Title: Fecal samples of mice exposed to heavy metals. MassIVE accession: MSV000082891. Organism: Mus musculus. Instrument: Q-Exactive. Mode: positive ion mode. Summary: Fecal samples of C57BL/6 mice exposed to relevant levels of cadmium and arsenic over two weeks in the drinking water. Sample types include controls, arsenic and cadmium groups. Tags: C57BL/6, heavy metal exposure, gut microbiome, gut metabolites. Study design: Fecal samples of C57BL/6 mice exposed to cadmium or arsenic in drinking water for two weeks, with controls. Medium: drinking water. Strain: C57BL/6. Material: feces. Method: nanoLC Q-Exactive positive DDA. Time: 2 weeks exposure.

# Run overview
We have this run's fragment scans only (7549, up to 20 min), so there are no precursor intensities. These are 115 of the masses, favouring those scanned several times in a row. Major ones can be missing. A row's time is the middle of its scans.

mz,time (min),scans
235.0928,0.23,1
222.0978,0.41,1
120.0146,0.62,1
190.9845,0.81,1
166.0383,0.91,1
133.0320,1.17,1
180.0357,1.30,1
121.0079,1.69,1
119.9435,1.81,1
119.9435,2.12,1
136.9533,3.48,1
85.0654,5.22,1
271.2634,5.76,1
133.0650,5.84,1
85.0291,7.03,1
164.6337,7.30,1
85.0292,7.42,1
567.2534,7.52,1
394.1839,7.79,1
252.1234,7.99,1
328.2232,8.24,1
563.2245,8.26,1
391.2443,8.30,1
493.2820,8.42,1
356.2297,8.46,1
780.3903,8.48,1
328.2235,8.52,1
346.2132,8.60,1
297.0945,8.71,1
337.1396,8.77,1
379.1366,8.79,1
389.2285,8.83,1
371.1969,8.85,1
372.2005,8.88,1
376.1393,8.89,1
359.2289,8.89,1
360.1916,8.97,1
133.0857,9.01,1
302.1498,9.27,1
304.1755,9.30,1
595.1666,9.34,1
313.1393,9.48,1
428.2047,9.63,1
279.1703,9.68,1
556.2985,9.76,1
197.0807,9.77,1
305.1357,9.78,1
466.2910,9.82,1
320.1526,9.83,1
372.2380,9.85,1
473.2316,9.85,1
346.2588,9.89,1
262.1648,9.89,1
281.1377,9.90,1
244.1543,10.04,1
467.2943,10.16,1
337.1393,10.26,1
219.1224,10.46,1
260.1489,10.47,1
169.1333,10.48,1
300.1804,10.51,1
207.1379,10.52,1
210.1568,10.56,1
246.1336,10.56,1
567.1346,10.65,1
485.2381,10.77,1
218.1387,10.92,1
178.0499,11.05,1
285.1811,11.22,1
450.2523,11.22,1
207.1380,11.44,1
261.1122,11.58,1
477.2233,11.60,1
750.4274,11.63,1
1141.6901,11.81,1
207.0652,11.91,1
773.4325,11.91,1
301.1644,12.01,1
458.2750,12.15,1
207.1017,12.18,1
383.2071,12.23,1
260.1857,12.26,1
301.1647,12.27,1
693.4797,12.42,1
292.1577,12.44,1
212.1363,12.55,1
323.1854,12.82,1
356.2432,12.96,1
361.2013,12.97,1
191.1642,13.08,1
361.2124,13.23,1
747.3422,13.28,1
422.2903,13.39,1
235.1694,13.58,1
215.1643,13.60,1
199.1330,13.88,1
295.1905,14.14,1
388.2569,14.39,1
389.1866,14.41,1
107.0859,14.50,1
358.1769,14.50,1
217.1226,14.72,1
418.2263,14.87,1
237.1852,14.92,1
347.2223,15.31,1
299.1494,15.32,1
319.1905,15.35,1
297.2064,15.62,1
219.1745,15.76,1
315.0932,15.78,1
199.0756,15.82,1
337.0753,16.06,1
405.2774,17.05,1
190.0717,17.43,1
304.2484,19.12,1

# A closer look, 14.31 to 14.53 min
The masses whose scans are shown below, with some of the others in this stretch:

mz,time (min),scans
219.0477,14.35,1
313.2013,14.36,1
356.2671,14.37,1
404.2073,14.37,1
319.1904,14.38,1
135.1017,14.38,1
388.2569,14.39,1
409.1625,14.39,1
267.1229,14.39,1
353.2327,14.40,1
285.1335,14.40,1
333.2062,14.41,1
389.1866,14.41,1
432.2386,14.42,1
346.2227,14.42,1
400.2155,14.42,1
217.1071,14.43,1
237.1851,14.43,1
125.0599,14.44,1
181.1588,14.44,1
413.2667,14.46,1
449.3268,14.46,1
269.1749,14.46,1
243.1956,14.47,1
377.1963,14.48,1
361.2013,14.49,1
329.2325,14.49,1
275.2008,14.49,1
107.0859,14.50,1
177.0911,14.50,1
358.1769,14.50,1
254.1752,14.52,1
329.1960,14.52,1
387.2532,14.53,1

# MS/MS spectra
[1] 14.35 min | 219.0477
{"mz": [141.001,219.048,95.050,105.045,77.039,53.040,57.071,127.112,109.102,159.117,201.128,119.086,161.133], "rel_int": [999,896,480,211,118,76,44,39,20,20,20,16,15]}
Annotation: [M+H]+ of C12H10O2S, probably Diphenylsulfone, O=S(=O)(c1ccccc1)c1ccccc1. Confidence 0.74. Class: Benzene and substituted derivatives.
Assigned peaks:
- 219.048: precursor
- 141.001: C6H5O2S+ (*S(=O)(=O)c1ccccc1)
- 95.050: C6H7O+
- 77.039: C6H5+ phenyl
- 53.040: C4H5+
Structure candidates for C12H10O2S [M+H]+, most likely first:
- Diphenylsulfone, O=S(=O)(c1ccccc1)c1ccccc1 (74%)
- something else (26%)

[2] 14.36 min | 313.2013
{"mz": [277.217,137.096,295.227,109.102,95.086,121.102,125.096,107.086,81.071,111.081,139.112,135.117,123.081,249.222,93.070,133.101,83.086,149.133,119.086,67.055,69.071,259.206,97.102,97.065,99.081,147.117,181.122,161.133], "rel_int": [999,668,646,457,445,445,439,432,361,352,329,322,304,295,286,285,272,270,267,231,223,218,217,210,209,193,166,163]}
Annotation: The ion is C17H29O5+. This ion alone may not settle the call. Confidence 0.98.
Assigned peaks:
- 181.122: C11H17O2+
- 161.133: C12H17+
- 149.133: C11H17+
- 147.117: C11H15+
- 139.112: C9H15O+
- 137.096: C9H13O+
- 135.117: C10H15+
- 133.101: C10H13+
- 125.096: C8H13O+
- 123.081: C8H11O+
- 121.102: C9H13+
- 119.086: C9H11+
- 111.081: C7H11O+
- 109.102: C8H13+
- 107.086: C8H11+
- 99.081: C6H11O+
- 97.102: C7H13+
- 97.065: C6H9O+
- 95.086: C7H11+
- 93.070: C7H9+
- 83.086: C6H11+
- 81.071: C6H9+
- 69.071: C5H9+
- 67.055: C5H7+

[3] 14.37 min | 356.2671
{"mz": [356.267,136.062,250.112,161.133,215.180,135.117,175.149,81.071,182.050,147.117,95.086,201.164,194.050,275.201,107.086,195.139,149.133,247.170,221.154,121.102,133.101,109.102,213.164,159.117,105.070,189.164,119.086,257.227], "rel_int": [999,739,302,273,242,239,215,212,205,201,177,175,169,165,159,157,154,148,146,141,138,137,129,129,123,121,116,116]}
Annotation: Tentative composition C24H35O2+. The selected precursor is its M+1 isotope peak. Confidence 0.82.

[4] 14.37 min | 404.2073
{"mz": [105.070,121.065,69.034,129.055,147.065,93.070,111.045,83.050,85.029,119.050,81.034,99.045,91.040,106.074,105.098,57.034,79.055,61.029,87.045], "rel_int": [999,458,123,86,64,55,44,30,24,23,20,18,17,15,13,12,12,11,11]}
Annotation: C22H30NO6+; most likely C22H26O6 as [M+NH4]+. No structure assigned. Confidence 0.98.
Assigned peaks:
- 147.065: C6H11O4+
- 129.055: C6H9O3+
- 121.065: C8H9O+
- 111.045: C6H7O2+
- 105.070: C8H9+
- 93.070: C7H9+
- 69.034: C4H5O+
Structure candidates for C22H26O6 [M+NH4]+, most likely first:
- Cc1ccc(C2OC3COC(c4ccc(C)cc4)OC3C(C(O)CO)O2)cc1 (47%)
- Cc1ccc(C2OCC(C(O)C(O)C3COC(c4ccc(C)cc4)O3)O2)cc1 (9%)
- Cc1ccccc1C1OC2COC(c3ccccc3C)OC2C(C(O)CO)O1 (4%)
- Cc1ccc(C2OCC(C3OC(c4ccc(C)cc4)OC3C(O)CO)O2)cc1 (3%)
- something else (37%)

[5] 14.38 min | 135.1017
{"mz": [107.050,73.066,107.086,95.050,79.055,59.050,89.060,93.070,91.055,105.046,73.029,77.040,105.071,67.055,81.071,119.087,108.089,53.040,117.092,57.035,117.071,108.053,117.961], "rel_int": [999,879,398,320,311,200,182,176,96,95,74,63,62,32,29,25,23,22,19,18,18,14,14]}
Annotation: The ion is C6H15O3+.

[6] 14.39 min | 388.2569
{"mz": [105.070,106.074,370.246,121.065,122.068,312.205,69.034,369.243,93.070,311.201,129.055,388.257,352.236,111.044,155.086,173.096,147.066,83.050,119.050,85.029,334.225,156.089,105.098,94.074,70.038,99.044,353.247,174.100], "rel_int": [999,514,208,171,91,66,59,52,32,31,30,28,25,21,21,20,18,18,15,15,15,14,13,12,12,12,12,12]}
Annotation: Tentative composition C24H35O4+. The selected precursor is its M+1 isotope peak. Confidence 0.54.

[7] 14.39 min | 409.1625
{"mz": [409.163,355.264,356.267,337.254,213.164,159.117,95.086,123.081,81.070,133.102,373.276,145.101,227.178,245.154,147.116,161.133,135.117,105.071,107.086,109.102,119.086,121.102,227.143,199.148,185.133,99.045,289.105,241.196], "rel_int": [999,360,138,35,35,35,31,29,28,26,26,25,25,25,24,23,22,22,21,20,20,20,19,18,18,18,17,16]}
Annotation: Appears at about the same time as scan 4, and the two masses fit one molecule, C22H26O6, as [M+NH4]+ there and [M+Na]+ here. The ion is then C22H26NaO6+.

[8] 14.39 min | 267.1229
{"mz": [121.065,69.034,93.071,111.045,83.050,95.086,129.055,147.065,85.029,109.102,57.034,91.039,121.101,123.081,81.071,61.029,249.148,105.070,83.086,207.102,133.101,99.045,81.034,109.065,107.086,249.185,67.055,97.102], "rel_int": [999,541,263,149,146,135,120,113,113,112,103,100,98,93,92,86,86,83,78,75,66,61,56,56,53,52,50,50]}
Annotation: The ion is C14H19O5+. Confidence 1.00.
Assigned peaks:
- 207.102: C12H15O3+
- 147.065: C6H11O4+
- 133.101: C10H13+
- 129.055: C6H9O3+
- 123.081: C8H11O+
- 121.101: C9H13+
- 121.065: C8H9O+
- 111.045: C6H7O2+
- 109.102: C8H13+
- 109.065: C7H9O+
- 107.086: C8H11+
- 105.070: C8H9+
- 99.045: C5H7O2+
- 97.102: C7H13+
- 95.086: C7H11+
- 93.071: C7H9+
- 91.039: C3H7O3+
- 85.029: C4H5O2+
- 83.086: C6H11+
- 83.050: C5H7O+
- 81.071: C6H9+
- 81.034: C5H5O+
- 69.034: C4H5O+
- 67.055: C5H7+
- 61.029: C2H5O2+
- 57.034: C3H5O+
Structure candidates for C14H20O6 [M+H-H2O]+, most likely first:
- Cc1ccc(C2OC(CO)C(O)C(C(O)CO)O2)cc1 (6%)
- Cc1ccc(C2OCC(O)C(C(O)C(O)CO)O2)cc1 (6%)
- something else (88%)

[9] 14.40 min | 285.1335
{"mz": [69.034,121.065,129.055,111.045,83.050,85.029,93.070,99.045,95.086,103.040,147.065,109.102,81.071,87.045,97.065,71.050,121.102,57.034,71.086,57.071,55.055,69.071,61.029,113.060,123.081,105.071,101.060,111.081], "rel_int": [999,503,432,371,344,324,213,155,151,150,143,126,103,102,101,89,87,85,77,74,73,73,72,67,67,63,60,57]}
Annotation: The ion is C14H21O6+. Confidence 0.99.
Assigned peaks:
- 147.065: C6H11O4+
- 129.055: C6H9O3+
- 123.081: C8H11O+
- 121.102: C9H13+
- 121.065: C8H9O+
- 113.060: C6H9O2+
- 111.081: C7H11O+
- 111.045: C6H7O2+
- 109.102: C8H13+
- 105.071: C8H9+
- 103.040: C4H7O3+
- 101.060: C5H9O2+
- 99.045: C5H7O2+
- 97.065: C6H9O+
- 95.086: C7H11+
- 93.070: C7H9+
- 87.045: C4H7O2+
- 85.029: C4H5O2+
- 83.050: C5H7O+
- 81.071: C6H9+
- 71.086: C5H11+
- 71.050: C4H7O+
- 69.071: C5H9+
- 69.034: C4H5O+
- 61.029: C2H5O2+
- 57.071: C4H9+
- 57.034: C3H5O+
- 55.055: C4H7+

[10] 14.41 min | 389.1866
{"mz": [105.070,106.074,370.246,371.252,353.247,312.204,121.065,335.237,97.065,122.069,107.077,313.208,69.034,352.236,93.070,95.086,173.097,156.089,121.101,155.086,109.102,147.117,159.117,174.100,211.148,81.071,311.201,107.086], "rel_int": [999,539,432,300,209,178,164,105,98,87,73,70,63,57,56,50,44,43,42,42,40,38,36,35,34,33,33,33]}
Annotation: Fragments with one fitting formula: 105.070 C8H9+, 97.065 C6H9O+, 95.086 C7H11+, 93.070 C7H9+, 69.034 C4H5O+.

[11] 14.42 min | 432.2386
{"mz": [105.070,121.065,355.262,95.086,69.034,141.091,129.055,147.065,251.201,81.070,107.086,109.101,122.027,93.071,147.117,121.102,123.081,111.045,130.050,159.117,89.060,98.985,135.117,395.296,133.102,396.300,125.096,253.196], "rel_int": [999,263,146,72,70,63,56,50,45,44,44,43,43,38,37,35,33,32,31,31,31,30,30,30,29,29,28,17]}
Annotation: Tentative composition C24H34NO6+. Confidence 0.66.
Assigned peaks:
- 251.201: C16H27O2+
- 147.065: C6H11O4+
- 141.091: C8H13O2+
- 129.055: C6H9O3+
- 121.065: C8H9O+
- 109.101: C8H13+
- 107.086: C8H11+
- 105.070: C8H9+
- 95.086: C7H11+
- 81.070: C6H9+
- 69.034: C4H5O+
Structure candidates for C24H30O6 [M+NH4]+, most likely first:
- Cc1ccc(C2OC3COC(c4ccc(C(C)C)cc4)OC3C(C(O)CO)O2)cc1 (in silico) (9%)
- CCc1ccc(C2OC3COC(c4ccc(CC)cc4)OC3C(C(O)CO)O2)cc1 (3%)
- Cc1ccc(C2OCC3OC(c4ccc(C(C)C)cc4)OC(C(O)CO)C3O2)cc1 (in silico) (3%)
- something else (85%)

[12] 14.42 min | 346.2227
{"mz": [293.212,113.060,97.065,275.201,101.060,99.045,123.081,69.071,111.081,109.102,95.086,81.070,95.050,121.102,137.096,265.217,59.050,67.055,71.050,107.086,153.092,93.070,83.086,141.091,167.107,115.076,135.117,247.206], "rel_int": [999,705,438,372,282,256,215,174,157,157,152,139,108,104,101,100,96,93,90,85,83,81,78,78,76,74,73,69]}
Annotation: C17H32NO6+; most likely C17H28O6 as [M+NH4]+. No structure assigned. A better scan would help confirm this. Confidence 0.81.
Assigned peaks:
- 167.107: C10H15O2+
- 153.092: C9H13O2+
- 141.091: C8H13O2+
- 137.096: C9H13O+
- 135.117: C10H15+
- 123.081: C8H11O+
- 121.102: C9H13+
- 115.076: C6H11O2+
- 113.060: C6H9O2+
- 111.081: C7H11O+
- 109.102: C8H13+
- 107.086: C8H11+
- 101.060: C5H9O2+
- 99.045: C5H7O2+
- 97.065: C6H9O+
- 95.086: C7H11+
- 95.050: C6H7O+
- 93.070: C7H9+
- 83.086: C6H11+
- 81.070: C6H9+
- 71.050: C4H7O+
- 69.071: C5H9+
- 67.055: C5H7+
- 59.050: C3H7O+

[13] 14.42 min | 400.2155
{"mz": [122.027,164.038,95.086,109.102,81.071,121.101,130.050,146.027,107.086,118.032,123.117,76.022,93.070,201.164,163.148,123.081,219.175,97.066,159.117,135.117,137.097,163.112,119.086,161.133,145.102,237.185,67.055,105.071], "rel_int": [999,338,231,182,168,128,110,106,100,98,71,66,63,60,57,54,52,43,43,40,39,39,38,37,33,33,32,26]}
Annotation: Candidate ion formulas, none certain: C20H34NO5S+ 0.86. Assuming C20H34NO5S+: assigned ions: 219.175 C15H23O+, 201.164 C15H21+, 164.038 C5H10NO3S+, 163.148 C12H19+, 159.117 C12H15+, 146.027 C5H8NO2S+, 135.117 C10H15+, 130.050 C5H8NO3+, 123.117 C9H15+, 123.081 C8H11O+, 122.027 C3H8NO2S+, 121.101 C9H13+, 118.032 C4H8NOS+, 109.102 C8H13+, 107.086 C8H11+, 97.066 C6H9O+, 95.086 C7H11+, 93.070 C7H9+, 81.071 C6H9+, 76.022 C2H6NS+.

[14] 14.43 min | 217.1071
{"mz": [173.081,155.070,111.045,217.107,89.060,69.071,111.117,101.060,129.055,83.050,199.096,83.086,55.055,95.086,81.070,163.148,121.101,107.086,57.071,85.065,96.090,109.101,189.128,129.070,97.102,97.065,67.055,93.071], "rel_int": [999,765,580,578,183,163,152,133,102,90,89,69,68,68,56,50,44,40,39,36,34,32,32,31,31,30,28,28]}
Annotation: Tentatively Lactone G (AA-DEG), O=C1CCCCC(=O)OCCOCCO1 (C10H16O5, [M+H]+). Confidence 0.60.
Assigned peaks:
- 217.107: precursor
- 173.081: C8H13O4+
- 155.070: C8H11O3+
- 129.055: C6H9O3+
- 121.101: C9H13+
- 111.117: C8H15+
- 111.045: C6H7O2+
- 107.086: C8H11+
- 101.060: C5H9O2+
- 95.086: C7H11+
- 89.060: C4H9O2+
- 83.086: C6H11+
- 83.050: C5H7O+
- 81.070: C6H9+
- 69.071: C5H9+
- 55.055: C4H7+
Structure candidates for C10H16O5 [M+H]+, most likely first:
- Lactone G (AA-DEG), O=C1CCCCC(=O)OCCOCCO1 (60%)
- something else (40%)

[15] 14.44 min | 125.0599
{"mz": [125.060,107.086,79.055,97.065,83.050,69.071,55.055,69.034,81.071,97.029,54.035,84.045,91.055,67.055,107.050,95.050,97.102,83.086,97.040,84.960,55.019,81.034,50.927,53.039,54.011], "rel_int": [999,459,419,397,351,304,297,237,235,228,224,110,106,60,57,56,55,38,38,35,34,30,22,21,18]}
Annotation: The ion is C7H9O2+. Confidence 1.00.
Assigned peaks:
- 125.060: precursor
- 107.050: C7H7O+
- 97.065: C6H9O+
- 97.029: C5H5O2+
- 95.050: C6H7O+
- 83.050: C5H7O+
- 81.071: C6H9+
- 81.034: C5H5O+
- 79.055: C6H7+
- 69.071: C5H9+
- 69.034: C4H5O+
- 67.055: C5H7+
- 55.055: C4H7+
- 55.019: C3H3O+
- 53.039: C4H5+

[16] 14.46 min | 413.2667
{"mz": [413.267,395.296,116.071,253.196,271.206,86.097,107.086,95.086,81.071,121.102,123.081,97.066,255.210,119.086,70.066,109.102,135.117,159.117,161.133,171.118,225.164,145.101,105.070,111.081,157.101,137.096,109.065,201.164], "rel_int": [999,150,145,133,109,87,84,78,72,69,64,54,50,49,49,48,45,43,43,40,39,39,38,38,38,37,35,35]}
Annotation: Fragments with one fitting formula: 171.118 C13H15+, 161.133 C12H17+, 159.117 C12H15+, 145.101 C11H13+, 135.117 C10H15+, 123.081 C8H11O+, 121.102 C9H13+, 119.086 C9H11+, 116.071 C5H10NO2+, 109.102 C8H13+, 109.065 C7H9O+, 107.086 C8H11+, 105.070 C8H9+, 97.066 C6H9O+, 95.086 C7H11+, 86.097 C5H12N+, 81.071 C6H9+, 70.066 C4H8N+.

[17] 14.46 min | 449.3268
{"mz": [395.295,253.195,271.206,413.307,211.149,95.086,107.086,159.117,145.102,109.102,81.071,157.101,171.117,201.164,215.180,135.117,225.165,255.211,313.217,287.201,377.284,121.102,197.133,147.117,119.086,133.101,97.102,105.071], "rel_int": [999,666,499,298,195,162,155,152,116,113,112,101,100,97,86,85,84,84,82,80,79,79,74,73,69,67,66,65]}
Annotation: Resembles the [M+H-H2O]+ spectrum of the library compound (CC(CCC(O)CCO)C1CCC2C3C(O)CC4CC(O)CCC4(C)C3CC(O)C12C, m/z 421.3312); the precursor differs by +CO. 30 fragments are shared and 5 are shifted. Ion formula C27H45O5+. The formula is firmer than the structure.
Assigned peaks:
- 413.307: C27H41O3+
- 395.295: C27H39O2+
- 377.284: C27H37O+
- 287.201: C19H27O2+
- 271.206: C19H27O+
- 255.211: C19H27+
- 225.165: C17H21+
- 215.180: C16H23+
- 211.149: C16H19+
- 201.164: C15H21+
- 197.133: C15H17+
- 171.117: C13H15+
- 159.117: C12H15+
- 157.101: C12H13+
- 147.117: C11H15+
- 145.102: C11H13+
- 135.117: C10H15+
- 133.101: C10H13+
- 121.102: C9H13+
- 119.086: C9H11+
- 109.102: C8H13+
- 107.086: C8H11+
- 105.071: C8H9+
- 95.086: C7H11+

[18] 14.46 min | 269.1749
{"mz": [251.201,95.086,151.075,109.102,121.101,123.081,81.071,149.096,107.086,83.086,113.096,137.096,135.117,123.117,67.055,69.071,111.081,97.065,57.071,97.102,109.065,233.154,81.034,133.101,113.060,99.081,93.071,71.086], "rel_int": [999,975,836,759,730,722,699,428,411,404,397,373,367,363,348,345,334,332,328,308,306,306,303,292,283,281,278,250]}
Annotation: The ion is C15H25O4+. Confidence 1.00.
Assigned peaks:
- 233.154: C15H21O2+
- 151.075: C9H11O2+
- 149.096: C10H13O+
- 137.096: C9H13O+
- 135.117: C10H15+
- 133.101: C10H13+
- 123.117: C9H15+
- 123.081: C8H11O+
- 121.101: C9H13+
- 113.096: C7H13O+
- 113.060: C6H9O2+
- 111.081: C7H11O+
- 109.102: C8H13+
- 109.065: C7H9O+
- 107.086: C8H11+
- 99.081: C6H11O+
- 97.102: C7H13+
- 97.065: C6H9O+
- 95.086: C7H11+
- 93.071: C7H9+
- 83.086: C6H11+
- 81.071: C6H9+
- 81.034: C5H5O+
- 71.086: C5H11+
- 69.071: C5H9+
- 67.055: C5H7+
- 57.071: C4H9+

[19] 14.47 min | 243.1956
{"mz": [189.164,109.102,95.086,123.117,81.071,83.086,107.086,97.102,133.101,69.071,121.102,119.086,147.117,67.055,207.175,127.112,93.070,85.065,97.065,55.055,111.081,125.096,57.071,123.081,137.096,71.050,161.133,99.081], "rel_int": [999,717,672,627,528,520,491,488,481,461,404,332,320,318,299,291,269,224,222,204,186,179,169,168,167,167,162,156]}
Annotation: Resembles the [M+H]+ spectrum of 16-hydroxypalmitic acid (O=C(O)CCCCCCCCCCCCCCCO, m/z 273.2424); the precursor differs by -C2H6. 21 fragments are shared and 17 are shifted. That gives C14H26O3 ([M+H]+). Treat the relationship as a lead only.
Assigned peaks:
- 207.175: C14H23O+
- 189.164: C14H21+
- 147.117: C11H15+
- 133.101: C10H13+
- 125.096: C8H13O+
- 123.117: C9H15+
- 123.081: C8H11O+
- 121.102: C9H13+
- 119.086: C9H11+
- 111.081: C7H11O+
- 109.102: C8H13+
- 107.086: C8H11+
- 99.081: C6H11O+
- 97.102: C7H13+
- 97.065: C6H9O+
- 95.086: C7H11+
- 93.070: C7H9+
- 85.065: C5H9O+
- 83.086: C6H11+
- 81.071: C6H9+
- 69.071: C5H9+
- 67.055: C5H7+
- 57.071: C4H9+
- 55.055: C4H7+

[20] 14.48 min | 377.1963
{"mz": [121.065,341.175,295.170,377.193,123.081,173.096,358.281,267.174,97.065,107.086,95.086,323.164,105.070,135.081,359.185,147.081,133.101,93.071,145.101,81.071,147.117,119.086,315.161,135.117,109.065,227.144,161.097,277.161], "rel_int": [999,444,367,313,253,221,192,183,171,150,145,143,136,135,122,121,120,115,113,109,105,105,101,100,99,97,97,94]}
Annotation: C21H29O6+; most likely C21H28O6 as [M+H]+. No structure assigned. Confidence 0.97.
Assigned peaks:
- 359.185: C21H27O5+
- 341.175: C21H25O4+
- 323.164: C21H23O3+
- 315.161: C19H23O4+
- 295.170: C20H23O2+
- 277.161: C20H21O+
- 267.174: C19H23O+
- 227.144: C16H19O+
- 173.096: C12H13O+
- 161.097: C11H13O+
- 147.117: C11H15+
- 147.081: C10H11O+
- 145.101: C11H13+
- 135.117: C10H15+
- 135.081: C9H11O+
- 133.101: C10H13+
- 123.081: C8H11O+
- 121.065: C8H9O+
- 119.086: C9H11+
- 109.065: C7H9O+
- 107.086: C8H11+
- 105.070: C8H9+
- 97.065: C6H9O+
- 95.086: C7H11+
- 93.071: C7H9+
- 81.071: C6H9+
Structure candidates for C21H28O6 [M+H]+, most likely first:
- CC12CCC(=O)C=C1CCC1C2C(O)CC2(C)C1CCC2(O)C(=O)C(=O)O (in silico) (6%)
- CC12CC(C=O)C(=O)C=C1CCC1C2C(O)CC2(C)C1CCC2(O)C(=O)O (5%)
- something else (89%)

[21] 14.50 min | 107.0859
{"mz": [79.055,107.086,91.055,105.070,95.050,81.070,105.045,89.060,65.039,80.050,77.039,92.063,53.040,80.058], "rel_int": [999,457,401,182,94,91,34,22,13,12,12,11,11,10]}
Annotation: Tentative composition C8H11+. Confidence 0.82.
Assigned peaks:
- 107.086: precursor
- 91.055: C7H7+
- 81.070: C6H9+
- 79.055: C6H7+

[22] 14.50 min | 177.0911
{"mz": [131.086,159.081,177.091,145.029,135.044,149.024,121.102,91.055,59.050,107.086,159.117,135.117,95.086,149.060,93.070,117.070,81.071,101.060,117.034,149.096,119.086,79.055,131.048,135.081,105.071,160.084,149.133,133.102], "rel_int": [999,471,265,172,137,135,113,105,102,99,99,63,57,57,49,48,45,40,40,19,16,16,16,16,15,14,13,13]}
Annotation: C11H13O2+; most likely C11H12O2 as [M+H]+. No structure assigned. Confidence 0.84.
Assigned peaks:
- 177.091: precursor
- 159.081: C11H11O+
- 149.060: C9H9O2+
- 135.044: C8H7O2+
- 131.086: C10H11+
- 121.102: C9H13+
- 117.070: C9H9+
- 107.086: C8H11+
- 95.086: C7H11+
- 93.070: C7H9+
- 91.055: C7H7+
- 81.071: C6H9+
- 59.050: C3H7O+

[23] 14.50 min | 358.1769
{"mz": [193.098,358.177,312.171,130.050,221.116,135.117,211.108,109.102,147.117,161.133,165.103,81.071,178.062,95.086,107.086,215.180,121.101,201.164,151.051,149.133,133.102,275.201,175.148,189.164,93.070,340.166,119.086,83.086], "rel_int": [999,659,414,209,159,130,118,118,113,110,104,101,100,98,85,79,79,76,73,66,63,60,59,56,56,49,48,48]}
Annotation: C19H24N3O4+; most likely C19H23N3O4 as [M+H]+. No structure assigned. Confidence 0.86.
Assigned peaks:
- 358.177: precursor
- 340.166: C19H22N3O3+
- 312.171: C18H22N3O2+
- 221.116: C11H15N3O2+•
- 215.180: C16H23+
- 211.108: C10H15N2O3+
- 201.164: C15H21+
- 193.098: C10H13N2O2+
- 189.164: C14H21+
- 178.062: C8H8N3O2+
- 175.148: C13H19+
- 165.103: C9H13N2O+
- 161.133: C12H17+
- 151.051: C7H7N2O2+
- 149.133: C11H17+
- 147.117: C11H15+
- 135.117: C10H15+
- 133.102: C10H13+
- 130.050: C5H8NO3+
- 121.101: C9H13+
- 119.086: C9H11+
- 109.102: C8H13+
- 107.086: C8H11+
- 95.086: C7H11+
- 93.070: C7H9+
- 83.086: C6H11+
- 81.071: C6H9+

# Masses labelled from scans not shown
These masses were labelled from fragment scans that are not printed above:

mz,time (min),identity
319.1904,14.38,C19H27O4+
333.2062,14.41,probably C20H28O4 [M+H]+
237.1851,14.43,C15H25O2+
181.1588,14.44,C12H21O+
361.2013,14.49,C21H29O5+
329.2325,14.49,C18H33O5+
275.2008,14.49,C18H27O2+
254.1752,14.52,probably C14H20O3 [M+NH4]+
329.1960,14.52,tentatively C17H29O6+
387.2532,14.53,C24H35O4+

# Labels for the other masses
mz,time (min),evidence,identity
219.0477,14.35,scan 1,"likely Diphenylsulfone, C12H10O2S [M+H]+, usually a lab contaminant"
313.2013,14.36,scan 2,probably C17H29O5+
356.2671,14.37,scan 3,perhaps an isotope peak of C24H35O2+
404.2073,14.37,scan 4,probably C22H26O6 [M+NH4]+
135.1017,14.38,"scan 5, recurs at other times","probably C6H15O3+ (perhaps background, or a peak's tail)"
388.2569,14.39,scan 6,perhaps an isotope peak of C24H35O4+
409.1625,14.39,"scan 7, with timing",probably [M+Na]+ of the molecule that gives 404.2073 (C22H26O6)
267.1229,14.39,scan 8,C14H19O5+
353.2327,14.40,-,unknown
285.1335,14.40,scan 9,C14H21O6+
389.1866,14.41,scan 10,unknown
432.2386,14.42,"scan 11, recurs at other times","tentatively C24H34NO6+ (perhaps background, or a peak's tail)"
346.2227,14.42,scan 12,probably C17H28O6 [M+NH4]+
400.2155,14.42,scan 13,unknown
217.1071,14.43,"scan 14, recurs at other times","tentatively Lactone G (AA-DEG), C10H16O5 [M+H]+, usually a lab contaminant (perhaps background, or a peak's tail)"
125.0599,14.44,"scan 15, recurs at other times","C7H9O2+ (perhaps background, or a peak's tail)"
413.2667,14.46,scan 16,unknown
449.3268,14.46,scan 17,C27H45O5+
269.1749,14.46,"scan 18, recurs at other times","C15H25O4+ (perhaps background, or a peak's tail)"
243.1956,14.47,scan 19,probably C14H26O3 [M+H]+
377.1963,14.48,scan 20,probably C21H28O6 [M+H]+
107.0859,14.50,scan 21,tentatively C8H11+
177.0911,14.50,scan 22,probably C11H12O2 [M+H]+
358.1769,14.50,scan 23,probably C19H23N3O4 [M+H]+

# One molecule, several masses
- At 14.37 min, 2 masses probably come from one molecule, C22H26O6: 404.2073 [M+NH4]+ and 409.1625 [M+Na]+.